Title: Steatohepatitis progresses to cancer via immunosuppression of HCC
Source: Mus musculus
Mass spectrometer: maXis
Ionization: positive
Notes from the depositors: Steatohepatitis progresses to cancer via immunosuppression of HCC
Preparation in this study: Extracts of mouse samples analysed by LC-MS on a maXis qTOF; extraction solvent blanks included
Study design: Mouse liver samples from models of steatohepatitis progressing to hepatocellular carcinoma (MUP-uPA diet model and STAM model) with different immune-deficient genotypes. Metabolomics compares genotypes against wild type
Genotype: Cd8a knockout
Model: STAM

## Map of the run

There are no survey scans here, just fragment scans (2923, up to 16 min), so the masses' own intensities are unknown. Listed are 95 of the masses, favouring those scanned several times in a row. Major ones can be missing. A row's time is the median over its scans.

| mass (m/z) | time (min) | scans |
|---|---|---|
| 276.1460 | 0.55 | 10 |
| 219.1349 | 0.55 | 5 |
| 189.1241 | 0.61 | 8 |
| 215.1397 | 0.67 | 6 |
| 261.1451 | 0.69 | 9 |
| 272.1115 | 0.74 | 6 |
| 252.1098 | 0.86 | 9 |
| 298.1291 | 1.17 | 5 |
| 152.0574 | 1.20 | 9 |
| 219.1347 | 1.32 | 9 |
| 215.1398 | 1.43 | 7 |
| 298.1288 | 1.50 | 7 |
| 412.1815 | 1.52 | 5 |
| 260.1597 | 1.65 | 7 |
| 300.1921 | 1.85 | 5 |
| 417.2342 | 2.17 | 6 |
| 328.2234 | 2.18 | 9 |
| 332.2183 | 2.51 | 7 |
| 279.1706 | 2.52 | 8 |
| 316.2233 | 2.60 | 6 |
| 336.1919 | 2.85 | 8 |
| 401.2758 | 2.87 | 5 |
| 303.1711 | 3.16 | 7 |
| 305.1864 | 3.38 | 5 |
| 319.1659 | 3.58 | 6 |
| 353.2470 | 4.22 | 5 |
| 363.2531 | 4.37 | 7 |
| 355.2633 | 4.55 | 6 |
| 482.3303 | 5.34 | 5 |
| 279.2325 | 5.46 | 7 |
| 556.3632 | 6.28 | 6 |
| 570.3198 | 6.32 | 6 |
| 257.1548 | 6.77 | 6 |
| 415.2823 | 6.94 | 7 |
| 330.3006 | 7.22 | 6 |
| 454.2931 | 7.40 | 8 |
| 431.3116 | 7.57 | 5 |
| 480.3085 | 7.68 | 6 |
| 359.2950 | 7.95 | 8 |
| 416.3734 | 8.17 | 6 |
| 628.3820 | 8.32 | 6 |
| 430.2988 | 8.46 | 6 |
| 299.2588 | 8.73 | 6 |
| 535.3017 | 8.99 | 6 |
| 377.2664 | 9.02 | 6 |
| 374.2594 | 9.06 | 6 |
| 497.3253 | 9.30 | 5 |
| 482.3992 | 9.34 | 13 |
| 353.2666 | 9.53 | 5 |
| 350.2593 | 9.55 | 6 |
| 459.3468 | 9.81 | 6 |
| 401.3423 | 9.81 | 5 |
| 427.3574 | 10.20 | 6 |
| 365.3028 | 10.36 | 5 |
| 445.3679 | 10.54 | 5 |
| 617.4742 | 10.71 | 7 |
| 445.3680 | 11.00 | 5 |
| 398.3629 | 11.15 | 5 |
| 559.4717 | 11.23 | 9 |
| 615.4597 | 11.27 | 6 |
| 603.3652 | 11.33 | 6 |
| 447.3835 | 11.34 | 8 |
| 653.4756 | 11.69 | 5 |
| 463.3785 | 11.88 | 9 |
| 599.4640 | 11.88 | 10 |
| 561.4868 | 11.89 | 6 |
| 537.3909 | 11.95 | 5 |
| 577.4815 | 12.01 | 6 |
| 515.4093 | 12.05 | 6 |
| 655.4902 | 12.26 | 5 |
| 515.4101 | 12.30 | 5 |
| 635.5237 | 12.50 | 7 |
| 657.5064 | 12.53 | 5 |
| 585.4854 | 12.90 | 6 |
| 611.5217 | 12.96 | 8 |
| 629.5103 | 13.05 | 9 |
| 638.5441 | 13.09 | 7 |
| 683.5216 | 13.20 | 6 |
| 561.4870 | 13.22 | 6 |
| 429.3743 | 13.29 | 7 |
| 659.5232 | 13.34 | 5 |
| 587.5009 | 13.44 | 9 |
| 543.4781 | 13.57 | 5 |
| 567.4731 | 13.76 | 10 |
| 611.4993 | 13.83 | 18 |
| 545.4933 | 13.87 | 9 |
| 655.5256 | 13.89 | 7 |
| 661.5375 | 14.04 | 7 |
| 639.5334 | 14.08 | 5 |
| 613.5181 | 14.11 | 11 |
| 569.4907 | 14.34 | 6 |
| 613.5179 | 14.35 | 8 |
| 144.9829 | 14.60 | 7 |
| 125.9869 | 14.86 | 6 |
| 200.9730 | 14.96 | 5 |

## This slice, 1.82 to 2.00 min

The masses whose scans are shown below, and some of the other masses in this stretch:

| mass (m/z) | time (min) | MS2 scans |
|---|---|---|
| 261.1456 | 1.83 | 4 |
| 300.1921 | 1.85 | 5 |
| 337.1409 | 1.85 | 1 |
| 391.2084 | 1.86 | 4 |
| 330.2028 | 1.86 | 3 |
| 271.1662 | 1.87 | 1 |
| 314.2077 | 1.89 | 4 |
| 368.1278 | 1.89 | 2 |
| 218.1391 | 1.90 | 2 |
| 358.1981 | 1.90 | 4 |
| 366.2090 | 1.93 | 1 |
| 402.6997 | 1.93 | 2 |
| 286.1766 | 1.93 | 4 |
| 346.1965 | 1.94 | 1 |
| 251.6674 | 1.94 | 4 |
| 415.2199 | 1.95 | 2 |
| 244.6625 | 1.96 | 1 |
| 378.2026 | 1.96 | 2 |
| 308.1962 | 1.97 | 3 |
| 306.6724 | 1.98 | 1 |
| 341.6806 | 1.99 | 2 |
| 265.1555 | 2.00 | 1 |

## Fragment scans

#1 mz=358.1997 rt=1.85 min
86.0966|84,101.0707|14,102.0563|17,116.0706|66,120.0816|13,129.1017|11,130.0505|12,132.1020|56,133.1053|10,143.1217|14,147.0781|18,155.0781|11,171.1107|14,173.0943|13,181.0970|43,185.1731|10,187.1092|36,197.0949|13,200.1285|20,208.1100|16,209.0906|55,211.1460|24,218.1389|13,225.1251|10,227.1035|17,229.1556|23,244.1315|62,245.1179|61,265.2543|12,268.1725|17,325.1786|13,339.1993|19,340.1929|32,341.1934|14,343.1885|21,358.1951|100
Precursor loses C5H7NO3 to 229.1556. Low-mass fragments fit 132.1020 C6H14NO2+, 116.0706 C5H10NO2+, 101.0707 C4H9N2O+, 86.0966 C5H12N+. Possible markers: 86.0966 (leucine or isoleucine immonium). Tentative formulas, best first: C14H33NO7P+ 0.10.

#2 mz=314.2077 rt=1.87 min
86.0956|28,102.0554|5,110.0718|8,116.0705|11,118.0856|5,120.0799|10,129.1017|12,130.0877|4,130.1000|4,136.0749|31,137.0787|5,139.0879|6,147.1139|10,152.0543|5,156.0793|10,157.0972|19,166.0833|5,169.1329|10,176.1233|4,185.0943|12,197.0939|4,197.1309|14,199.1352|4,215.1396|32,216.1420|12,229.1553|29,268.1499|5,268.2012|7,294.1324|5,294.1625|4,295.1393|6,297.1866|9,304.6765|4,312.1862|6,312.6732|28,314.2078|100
Precursor loses CH2O2 to 268.2012. Fragment formulas: 229.1553 C11H21N2O3+, 215.1396 C10H19N2O3+, 136.0749 C8H10NO+, 86.0956 C5H12N+. Tentative composition C15H28N3O4+.

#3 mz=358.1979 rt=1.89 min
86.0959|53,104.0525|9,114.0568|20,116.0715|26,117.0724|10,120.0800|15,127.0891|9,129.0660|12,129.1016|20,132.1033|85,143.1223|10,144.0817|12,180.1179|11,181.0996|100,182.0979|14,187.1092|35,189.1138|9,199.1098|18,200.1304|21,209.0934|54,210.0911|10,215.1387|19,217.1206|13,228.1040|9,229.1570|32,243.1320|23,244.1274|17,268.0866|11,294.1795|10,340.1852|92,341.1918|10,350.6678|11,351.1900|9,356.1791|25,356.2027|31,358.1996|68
Low-mass fragments fit 129.0660 C5H9N2O2+, 120.0800 C8H10N+, 86.0959 C5H12N+. Possible markers: 120.0800 (phenylalanine immonium), 86.0959 (leucine or isoleucine immonium).

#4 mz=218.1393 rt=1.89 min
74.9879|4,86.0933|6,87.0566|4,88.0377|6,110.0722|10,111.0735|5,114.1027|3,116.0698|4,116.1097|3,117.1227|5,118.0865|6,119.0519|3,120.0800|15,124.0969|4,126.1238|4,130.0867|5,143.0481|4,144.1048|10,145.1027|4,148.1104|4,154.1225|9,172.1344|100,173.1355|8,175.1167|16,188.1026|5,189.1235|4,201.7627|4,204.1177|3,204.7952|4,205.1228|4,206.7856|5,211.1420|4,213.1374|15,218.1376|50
Precursor loses CH2O2 to 172.1344. Peaks explained: 154.1225 C9H16NO+, 120.0800 C8H10N+, 118.0865 C5H12NO2+. The ion is C10H20NO4+.

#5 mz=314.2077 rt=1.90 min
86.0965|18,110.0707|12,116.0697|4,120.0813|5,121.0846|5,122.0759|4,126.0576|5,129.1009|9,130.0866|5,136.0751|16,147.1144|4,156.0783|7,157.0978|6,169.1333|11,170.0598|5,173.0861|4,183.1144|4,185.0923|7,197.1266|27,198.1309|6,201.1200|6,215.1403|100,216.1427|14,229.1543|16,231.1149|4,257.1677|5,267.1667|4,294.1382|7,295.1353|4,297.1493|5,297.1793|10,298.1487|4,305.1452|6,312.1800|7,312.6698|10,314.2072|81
Tentative composition C15H28N3O4+. This scan alone may not settle the call.

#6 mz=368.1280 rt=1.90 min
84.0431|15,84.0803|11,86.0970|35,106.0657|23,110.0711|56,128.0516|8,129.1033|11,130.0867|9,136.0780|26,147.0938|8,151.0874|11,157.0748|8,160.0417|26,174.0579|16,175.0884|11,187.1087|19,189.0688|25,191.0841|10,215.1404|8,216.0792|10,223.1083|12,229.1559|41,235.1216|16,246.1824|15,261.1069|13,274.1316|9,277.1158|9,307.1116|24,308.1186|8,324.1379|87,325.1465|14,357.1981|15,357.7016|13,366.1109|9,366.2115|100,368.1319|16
Precursor loses CO2 to 324.1379. Likely formula C16H21N3O5S ([M+H]+, ion C16H22N3O5S+). Class: Carboxylic acids and derivatives. This scan alone may not settle the call.
Possible structures for C16H21N3O5S [M+H]+ (probability): CC1(C)SC(C(NC(=O)C(N)c2ccccc2)C(=O)O)NC1C(=O)O (0.46); something else (0.54)

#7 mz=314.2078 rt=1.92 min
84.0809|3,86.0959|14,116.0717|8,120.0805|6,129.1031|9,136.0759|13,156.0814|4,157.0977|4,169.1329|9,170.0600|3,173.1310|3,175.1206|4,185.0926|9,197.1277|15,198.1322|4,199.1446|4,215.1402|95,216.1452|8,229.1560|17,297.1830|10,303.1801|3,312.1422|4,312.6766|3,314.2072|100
Fragments: 197.1277 C10H17N2O2+, 86.0959 C5H12N+. Likely formula C15H27N3O4 ([M+H]+, ion C15H28N3O4+).

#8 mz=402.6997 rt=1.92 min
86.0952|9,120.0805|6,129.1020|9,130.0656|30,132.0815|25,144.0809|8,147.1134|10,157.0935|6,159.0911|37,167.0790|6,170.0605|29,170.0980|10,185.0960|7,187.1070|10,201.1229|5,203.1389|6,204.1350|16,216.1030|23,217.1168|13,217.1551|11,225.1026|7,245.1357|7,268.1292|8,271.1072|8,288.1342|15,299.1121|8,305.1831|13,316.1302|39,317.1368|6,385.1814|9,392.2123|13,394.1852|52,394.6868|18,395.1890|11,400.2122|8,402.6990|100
Low-mass fragments fit 159.0911 C10H11N2+, 144.0809 C10H10N+, 130.0656 C9H8N+, 129.1020 C6H13N2O+, 120.0805 C8H10N+. Possible markers: 159.0911 (tryptophan immonium), 130.0656 (indole methylene).

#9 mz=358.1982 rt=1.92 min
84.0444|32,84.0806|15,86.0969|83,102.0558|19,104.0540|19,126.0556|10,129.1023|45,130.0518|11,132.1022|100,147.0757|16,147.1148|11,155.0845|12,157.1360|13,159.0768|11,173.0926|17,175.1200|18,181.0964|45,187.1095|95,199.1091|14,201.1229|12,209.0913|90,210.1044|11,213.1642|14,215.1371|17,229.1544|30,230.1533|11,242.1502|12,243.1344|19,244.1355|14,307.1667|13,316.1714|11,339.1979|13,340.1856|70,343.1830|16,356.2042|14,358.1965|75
Precursor loses C5H7NO3 to 229.1544. Fragments: 340.1856 C16H26N3O5+, 209.0913 C10H13N2O3+, 181.0964 C9H13N2O2+, 132.1022 C6H14NO2+, 129.1023 C6H13N2O+, 86.0969 C5H12N+. Likely formula C16H27N3O6 ([M+H]+, ion C16H28N3O6+).

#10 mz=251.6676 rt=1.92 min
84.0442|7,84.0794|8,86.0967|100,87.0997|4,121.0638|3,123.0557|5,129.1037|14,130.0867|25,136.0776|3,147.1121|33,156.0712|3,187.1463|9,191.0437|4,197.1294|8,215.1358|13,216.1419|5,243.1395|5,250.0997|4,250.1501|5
Unknown.

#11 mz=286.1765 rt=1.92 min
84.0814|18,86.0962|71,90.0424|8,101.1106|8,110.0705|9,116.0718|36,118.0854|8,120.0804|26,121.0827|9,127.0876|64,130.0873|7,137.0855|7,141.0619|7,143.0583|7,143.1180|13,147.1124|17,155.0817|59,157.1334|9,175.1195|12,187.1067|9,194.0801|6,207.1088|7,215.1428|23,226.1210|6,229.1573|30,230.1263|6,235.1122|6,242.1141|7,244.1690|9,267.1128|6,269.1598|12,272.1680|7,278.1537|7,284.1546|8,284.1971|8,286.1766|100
Precursor loses C5H7NO3 to 157.1334. Assigned ions: 155.0817 C7H11N2O2+, 147.1124 C6H15N2O2+, 143.1180 C7H15N2O+, 120.0804 C8H10N+, 86.0962 C5H12N+, 84.0814 C5H10N+. Likely formula C13H23N3O4 ([M+H]+, ion C13H24N3O4+).
Possible structures for C13H23N3O4 [M+H]+ (probability): CC(C)CC(N)C(=O)NCC(=O)N1CCCC1C(=O)O (0.14); Gly-Pro-Ile, CCC(C)C(NC(=O)C1CCCN1C(=O)CN)C(=O)O (0.05); CC=C(N)C(=O)NC(C)C(=O)NC(CC(C)C)C(=O)O (in silico) (0.03); something else (0.78)

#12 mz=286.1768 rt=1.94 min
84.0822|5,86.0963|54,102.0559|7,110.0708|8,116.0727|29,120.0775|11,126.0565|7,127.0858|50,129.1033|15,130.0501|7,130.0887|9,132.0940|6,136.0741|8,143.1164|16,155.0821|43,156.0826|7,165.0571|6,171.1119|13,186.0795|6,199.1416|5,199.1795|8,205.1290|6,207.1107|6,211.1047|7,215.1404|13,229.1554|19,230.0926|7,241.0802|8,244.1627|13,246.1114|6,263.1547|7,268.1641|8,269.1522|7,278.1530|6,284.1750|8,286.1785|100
Low-mass fragments fit 130.0501 C5H8NO3+, 110.0708 C5H8N3+, 86.0963 C5H12N+. Possible markers: 86.0963 (leucine or isoleucine immonium).

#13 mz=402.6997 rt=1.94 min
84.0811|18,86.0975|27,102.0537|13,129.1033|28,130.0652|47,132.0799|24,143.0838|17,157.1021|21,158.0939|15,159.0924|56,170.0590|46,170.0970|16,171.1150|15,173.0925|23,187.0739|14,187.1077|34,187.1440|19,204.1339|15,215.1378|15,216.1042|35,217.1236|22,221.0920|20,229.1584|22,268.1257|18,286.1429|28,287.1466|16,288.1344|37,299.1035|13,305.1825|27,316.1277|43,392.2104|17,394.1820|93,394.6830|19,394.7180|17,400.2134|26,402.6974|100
Low-mass fragments fit 130.0652 C9H8N+, 84.0811 C5H10N+. Possible markers: 130.0652 (indole methylene), 84.0811 (lysine or pipecolate immonium).

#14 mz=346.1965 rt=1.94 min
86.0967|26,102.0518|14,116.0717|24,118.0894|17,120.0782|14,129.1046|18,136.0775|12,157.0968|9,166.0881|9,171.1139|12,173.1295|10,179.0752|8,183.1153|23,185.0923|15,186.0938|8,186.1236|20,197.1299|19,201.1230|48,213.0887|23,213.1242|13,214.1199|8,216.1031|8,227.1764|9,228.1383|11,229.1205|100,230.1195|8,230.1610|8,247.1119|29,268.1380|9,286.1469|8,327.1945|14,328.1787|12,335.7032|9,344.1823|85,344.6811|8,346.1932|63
Low-mass fragments fit 157.0968 C7H13N2O2+, 86.0967 C5H12N+. Possible markers: 86.0967 (leucine or isoleucine immonium).

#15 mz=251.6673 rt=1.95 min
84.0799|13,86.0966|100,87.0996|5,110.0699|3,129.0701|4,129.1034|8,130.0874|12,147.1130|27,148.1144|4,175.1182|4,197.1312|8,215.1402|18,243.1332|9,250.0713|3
No confident match or formula.

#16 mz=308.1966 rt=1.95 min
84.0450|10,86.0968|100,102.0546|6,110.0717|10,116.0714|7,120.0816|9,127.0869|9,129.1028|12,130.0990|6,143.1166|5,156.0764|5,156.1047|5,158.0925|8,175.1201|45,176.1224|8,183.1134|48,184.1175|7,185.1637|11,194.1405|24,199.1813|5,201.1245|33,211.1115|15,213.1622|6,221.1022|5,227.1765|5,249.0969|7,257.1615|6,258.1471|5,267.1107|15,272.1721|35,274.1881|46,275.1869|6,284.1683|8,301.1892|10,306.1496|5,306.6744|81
Assigned ions: 211.1115 C15H15O+, 185.1637 C10H21N2O+, 183.1134 C9H15N2O2+, 129.1028 C6H13N2O+, 86.0968 C5H12N+, 84.0450 C4H6NO+. Likely formula C16H25N3O3 ([M+H]+, ion C16H26N3O3+).

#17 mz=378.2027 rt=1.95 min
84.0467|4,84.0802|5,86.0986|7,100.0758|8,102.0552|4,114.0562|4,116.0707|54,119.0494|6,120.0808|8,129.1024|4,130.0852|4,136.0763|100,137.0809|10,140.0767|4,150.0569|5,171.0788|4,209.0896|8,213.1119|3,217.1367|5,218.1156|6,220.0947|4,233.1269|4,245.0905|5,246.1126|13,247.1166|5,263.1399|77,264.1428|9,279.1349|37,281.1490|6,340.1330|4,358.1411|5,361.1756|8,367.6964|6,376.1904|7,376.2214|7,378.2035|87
Fragments: 263.1399 C14H19N2O3+, 246.1126 C14H16NO3+, 136.0763 C8H10NO+, 120.0808 C8H10N+, 116.0707 C5H10NO2+, 100.0758 C5H10NO+. Tentatively Val-Tyr-Pro, CC(C)C(N)C(=O)NC(Cc1ccc(O)cc1)C(=O)N1CCCC1C(=O)O or a related isomer (C19H27N3O5, [M+H]+).
Possible structures for C19H27N3O5 [M+H]+ (probability): Val-Tyr-Pro, CC(C)C(N)C(=O)NC(Cc1ccc(O)cc1)C(=O)N1CCCC1C(=O)O (0.13); NCCCCC(=O)NC(Cc1ccc(O)cc1)C(=O)N1CCCC1C(=O)O (in silico) (0.11); Tyr-Val-Pro, CC(C)C(NC(=O)C(N)Cc1ccc(O)cc1)C(=O)N1CCCC1C(=O)O (0.07); something else (0.69)

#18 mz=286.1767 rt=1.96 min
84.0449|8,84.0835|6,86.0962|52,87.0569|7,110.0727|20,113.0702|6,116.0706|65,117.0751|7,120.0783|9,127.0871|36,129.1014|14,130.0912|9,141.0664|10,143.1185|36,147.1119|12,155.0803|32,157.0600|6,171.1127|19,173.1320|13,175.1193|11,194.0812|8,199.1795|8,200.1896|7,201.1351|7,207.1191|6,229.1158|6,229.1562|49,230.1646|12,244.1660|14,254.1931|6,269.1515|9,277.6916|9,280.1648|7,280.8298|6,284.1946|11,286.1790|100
Precursor loses C2H2O to 244.1660. Low-mass fragments fit 173.1320 C13H17+, 171.1127 C8H15N2O2+, 127.0871 C6H11N2O+, 116.0706 C5H10NO2+, 86.0962 C5H12N+. Possible markers: 86.0962 (leucine or isoleucine immonium).

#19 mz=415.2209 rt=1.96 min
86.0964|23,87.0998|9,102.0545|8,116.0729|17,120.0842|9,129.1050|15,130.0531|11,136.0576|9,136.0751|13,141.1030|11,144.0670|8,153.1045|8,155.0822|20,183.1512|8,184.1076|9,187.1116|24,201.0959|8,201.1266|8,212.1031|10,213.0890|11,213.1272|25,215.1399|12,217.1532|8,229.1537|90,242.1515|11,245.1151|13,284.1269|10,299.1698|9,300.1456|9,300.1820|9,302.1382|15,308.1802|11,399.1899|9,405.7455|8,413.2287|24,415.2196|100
Low-mass fragments fit 102.0545 C4H8NO2+, 86.0964 C5H12N+. Possible markers: 86.0964 (leucine or isoleucine immonium).

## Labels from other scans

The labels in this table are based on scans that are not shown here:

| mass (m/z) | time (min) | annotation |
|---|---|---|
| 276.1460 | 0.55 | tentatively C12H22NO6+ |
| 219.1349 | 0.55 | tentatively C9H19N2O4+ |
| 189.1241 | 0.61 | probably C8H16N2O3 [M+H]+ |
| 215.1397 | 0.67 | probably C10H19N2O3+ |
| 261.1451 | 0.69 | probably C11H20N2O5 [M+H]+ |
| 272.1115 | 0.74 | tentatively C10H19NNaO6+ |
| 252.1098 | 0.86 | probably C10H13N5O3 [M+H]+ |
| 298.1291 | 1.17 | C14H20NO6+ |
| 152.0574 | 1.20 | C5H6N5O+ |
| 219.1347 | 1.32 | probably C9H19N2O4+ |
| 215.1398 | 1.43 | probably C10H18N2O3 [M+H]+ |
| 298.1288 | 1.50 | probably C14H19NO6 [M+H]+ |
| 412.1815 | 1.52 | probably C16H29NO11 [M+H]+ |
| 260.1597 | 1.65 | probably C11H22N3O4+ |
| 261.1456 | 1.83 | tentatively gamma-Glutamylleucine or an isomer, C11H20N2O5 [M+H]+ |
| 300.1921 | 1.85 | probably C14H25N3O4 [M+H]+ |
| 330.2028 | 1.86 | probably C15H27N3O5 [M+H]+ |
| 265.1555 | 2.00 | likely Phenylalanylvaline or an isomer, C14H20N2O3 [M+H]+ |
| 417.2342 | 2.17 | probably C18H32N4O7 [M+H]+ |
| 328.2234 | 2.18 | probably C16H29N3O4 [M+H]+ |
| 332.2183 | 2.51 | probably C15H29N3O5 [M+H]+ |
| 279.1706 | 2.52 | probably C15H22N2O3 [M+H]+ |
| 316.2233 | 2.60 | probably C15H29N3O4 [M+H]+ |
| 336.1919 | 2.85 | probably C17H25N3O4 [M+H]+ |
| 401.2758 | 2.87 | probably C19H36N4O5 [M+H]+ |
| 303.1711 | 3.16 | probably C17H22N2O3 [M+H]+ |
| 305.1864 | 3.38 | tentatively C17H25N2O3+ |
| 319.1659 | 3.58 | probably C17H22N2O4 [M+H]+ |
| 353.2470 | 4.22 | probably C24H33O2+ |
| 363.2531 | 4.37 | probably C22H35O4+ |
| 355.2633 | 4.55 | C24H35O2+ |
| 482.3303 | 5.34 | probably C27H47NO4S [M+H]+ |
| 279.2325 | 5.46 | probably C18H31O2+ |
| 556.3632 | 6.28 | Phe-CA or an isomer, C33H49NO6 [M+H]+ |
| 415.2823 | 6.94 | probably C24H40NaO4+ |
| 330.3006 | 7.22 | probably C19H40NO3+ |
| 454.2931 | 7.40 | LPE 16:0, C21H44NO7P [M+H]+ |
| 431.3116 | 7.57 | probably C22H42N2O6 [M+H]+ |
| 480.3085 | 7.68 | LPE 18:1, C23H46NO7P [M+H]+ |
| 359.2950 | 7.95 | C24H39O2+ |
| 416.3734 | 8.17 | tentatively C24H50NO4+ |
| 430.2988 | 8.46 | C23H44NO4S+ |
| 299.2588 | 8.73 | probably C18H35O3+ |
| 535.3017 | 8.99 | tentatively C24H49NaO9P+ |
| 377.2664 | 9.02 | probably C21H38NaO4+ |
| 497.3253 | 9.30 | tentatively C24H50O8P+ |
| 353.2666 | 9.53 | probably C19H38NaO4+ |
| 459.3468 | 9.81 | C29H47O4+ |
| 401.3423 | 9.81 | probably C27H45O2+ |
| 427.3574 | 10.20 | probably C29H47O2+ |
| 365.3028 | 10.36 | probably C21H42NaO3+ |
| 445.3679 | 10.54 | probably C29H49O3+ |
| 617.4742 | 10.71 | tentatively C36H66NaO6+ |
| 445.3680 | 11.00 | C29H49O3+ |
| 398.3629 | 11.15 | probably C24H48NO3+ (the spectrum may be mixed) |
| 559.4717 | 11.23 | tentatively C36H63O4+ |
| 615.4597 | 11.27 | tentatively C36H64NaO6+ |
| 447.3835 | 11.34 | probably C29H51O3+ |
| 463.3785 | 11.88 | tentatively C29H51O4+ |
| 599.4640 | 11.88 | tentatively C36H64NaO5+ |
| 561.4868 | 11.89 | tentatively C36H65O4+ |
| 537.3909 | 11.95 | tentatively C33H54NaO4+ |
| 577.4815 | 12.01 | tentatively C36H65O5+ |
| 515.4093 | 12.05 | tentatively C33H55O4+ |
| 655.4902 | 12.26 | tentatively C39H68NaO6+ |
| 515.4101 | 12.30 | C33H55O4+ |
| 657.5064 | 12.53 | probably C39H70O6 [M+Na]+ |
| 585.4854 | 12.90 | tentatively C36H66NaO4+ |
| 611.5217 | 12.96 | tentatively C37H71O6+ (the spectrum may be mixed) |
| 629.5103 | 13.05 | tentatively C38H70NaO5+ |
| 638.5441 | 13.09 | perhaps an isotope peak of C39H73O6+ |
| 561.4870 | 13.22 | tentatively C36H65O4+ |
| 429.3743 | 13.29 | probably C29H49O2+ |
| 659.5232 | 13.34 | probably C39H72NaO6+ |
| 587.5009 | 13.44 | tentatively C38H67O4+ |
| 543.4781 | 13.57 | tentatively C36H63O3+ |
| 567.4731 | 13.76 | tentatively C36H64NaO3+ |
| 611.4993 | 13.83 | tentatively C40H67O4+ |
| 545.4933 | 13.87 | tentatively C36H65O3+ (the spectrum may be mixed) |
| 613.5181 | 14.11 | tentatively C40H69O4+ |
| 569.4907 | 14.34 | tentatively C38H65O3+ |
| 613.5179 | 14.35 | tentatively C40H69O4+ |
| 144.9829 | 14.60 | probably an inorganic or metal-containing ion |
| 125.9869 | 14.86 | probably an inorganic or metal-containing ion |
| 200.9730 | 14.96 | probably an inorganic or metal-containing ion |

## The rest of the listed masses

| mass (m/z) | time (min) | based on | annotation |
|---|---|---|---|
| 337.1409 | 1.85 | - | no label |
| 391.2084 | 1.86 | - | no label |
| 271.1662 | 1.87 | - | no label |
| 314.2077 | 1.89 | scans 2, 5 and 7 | probably C15H27N3O4 [M+H]+ |
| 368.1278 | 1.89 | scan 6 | probably C16H21N3O5S [M+H]+ |
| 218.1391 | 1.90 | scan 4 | probably C10H20NO4+ |
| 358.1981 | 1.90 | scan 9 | probably C16H27N3O6 [M+H]+ |
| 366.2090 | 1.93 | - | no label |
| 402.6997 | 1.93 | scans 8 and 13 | no label |
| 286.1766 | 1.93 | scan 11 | probably C13H23N3O4 [M+H]+ |
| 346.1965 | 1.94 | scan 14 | no label |
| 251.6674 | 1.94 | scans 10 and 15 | no label |
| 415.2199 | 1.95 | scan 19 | no label |
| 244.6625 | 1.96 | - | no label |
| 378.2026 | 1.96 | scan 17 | tentatively Val-Tyr-Pro or an isomer, C19H27N3O5 [M+H]+ |
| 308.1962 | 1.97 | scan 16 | probably C16H25N3O3 [M+H]+ |
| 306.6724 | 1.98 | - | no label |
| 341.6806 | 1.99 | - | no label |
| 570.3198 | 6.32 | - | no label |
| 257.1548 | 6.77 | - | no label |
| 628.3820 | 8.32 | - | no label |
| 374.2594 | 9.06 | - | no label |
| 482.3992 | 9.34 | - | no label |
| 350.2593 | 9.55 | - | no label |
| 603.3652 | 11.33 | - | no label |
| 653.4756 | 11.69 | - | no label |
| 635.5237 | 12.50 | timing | probably [M+H]+ of the molecule that gives 657.5064 (C39H70O6) |
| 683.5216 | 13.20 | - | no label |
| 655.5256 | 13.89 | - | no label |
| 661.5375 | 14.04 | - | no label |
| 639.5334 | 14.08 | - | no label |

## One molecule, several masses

- At 12.53 min, 2 masses probably come from one molecule, C39H70O6: 657.5064 [M+Na]+ and 635.5237 [M+H]+.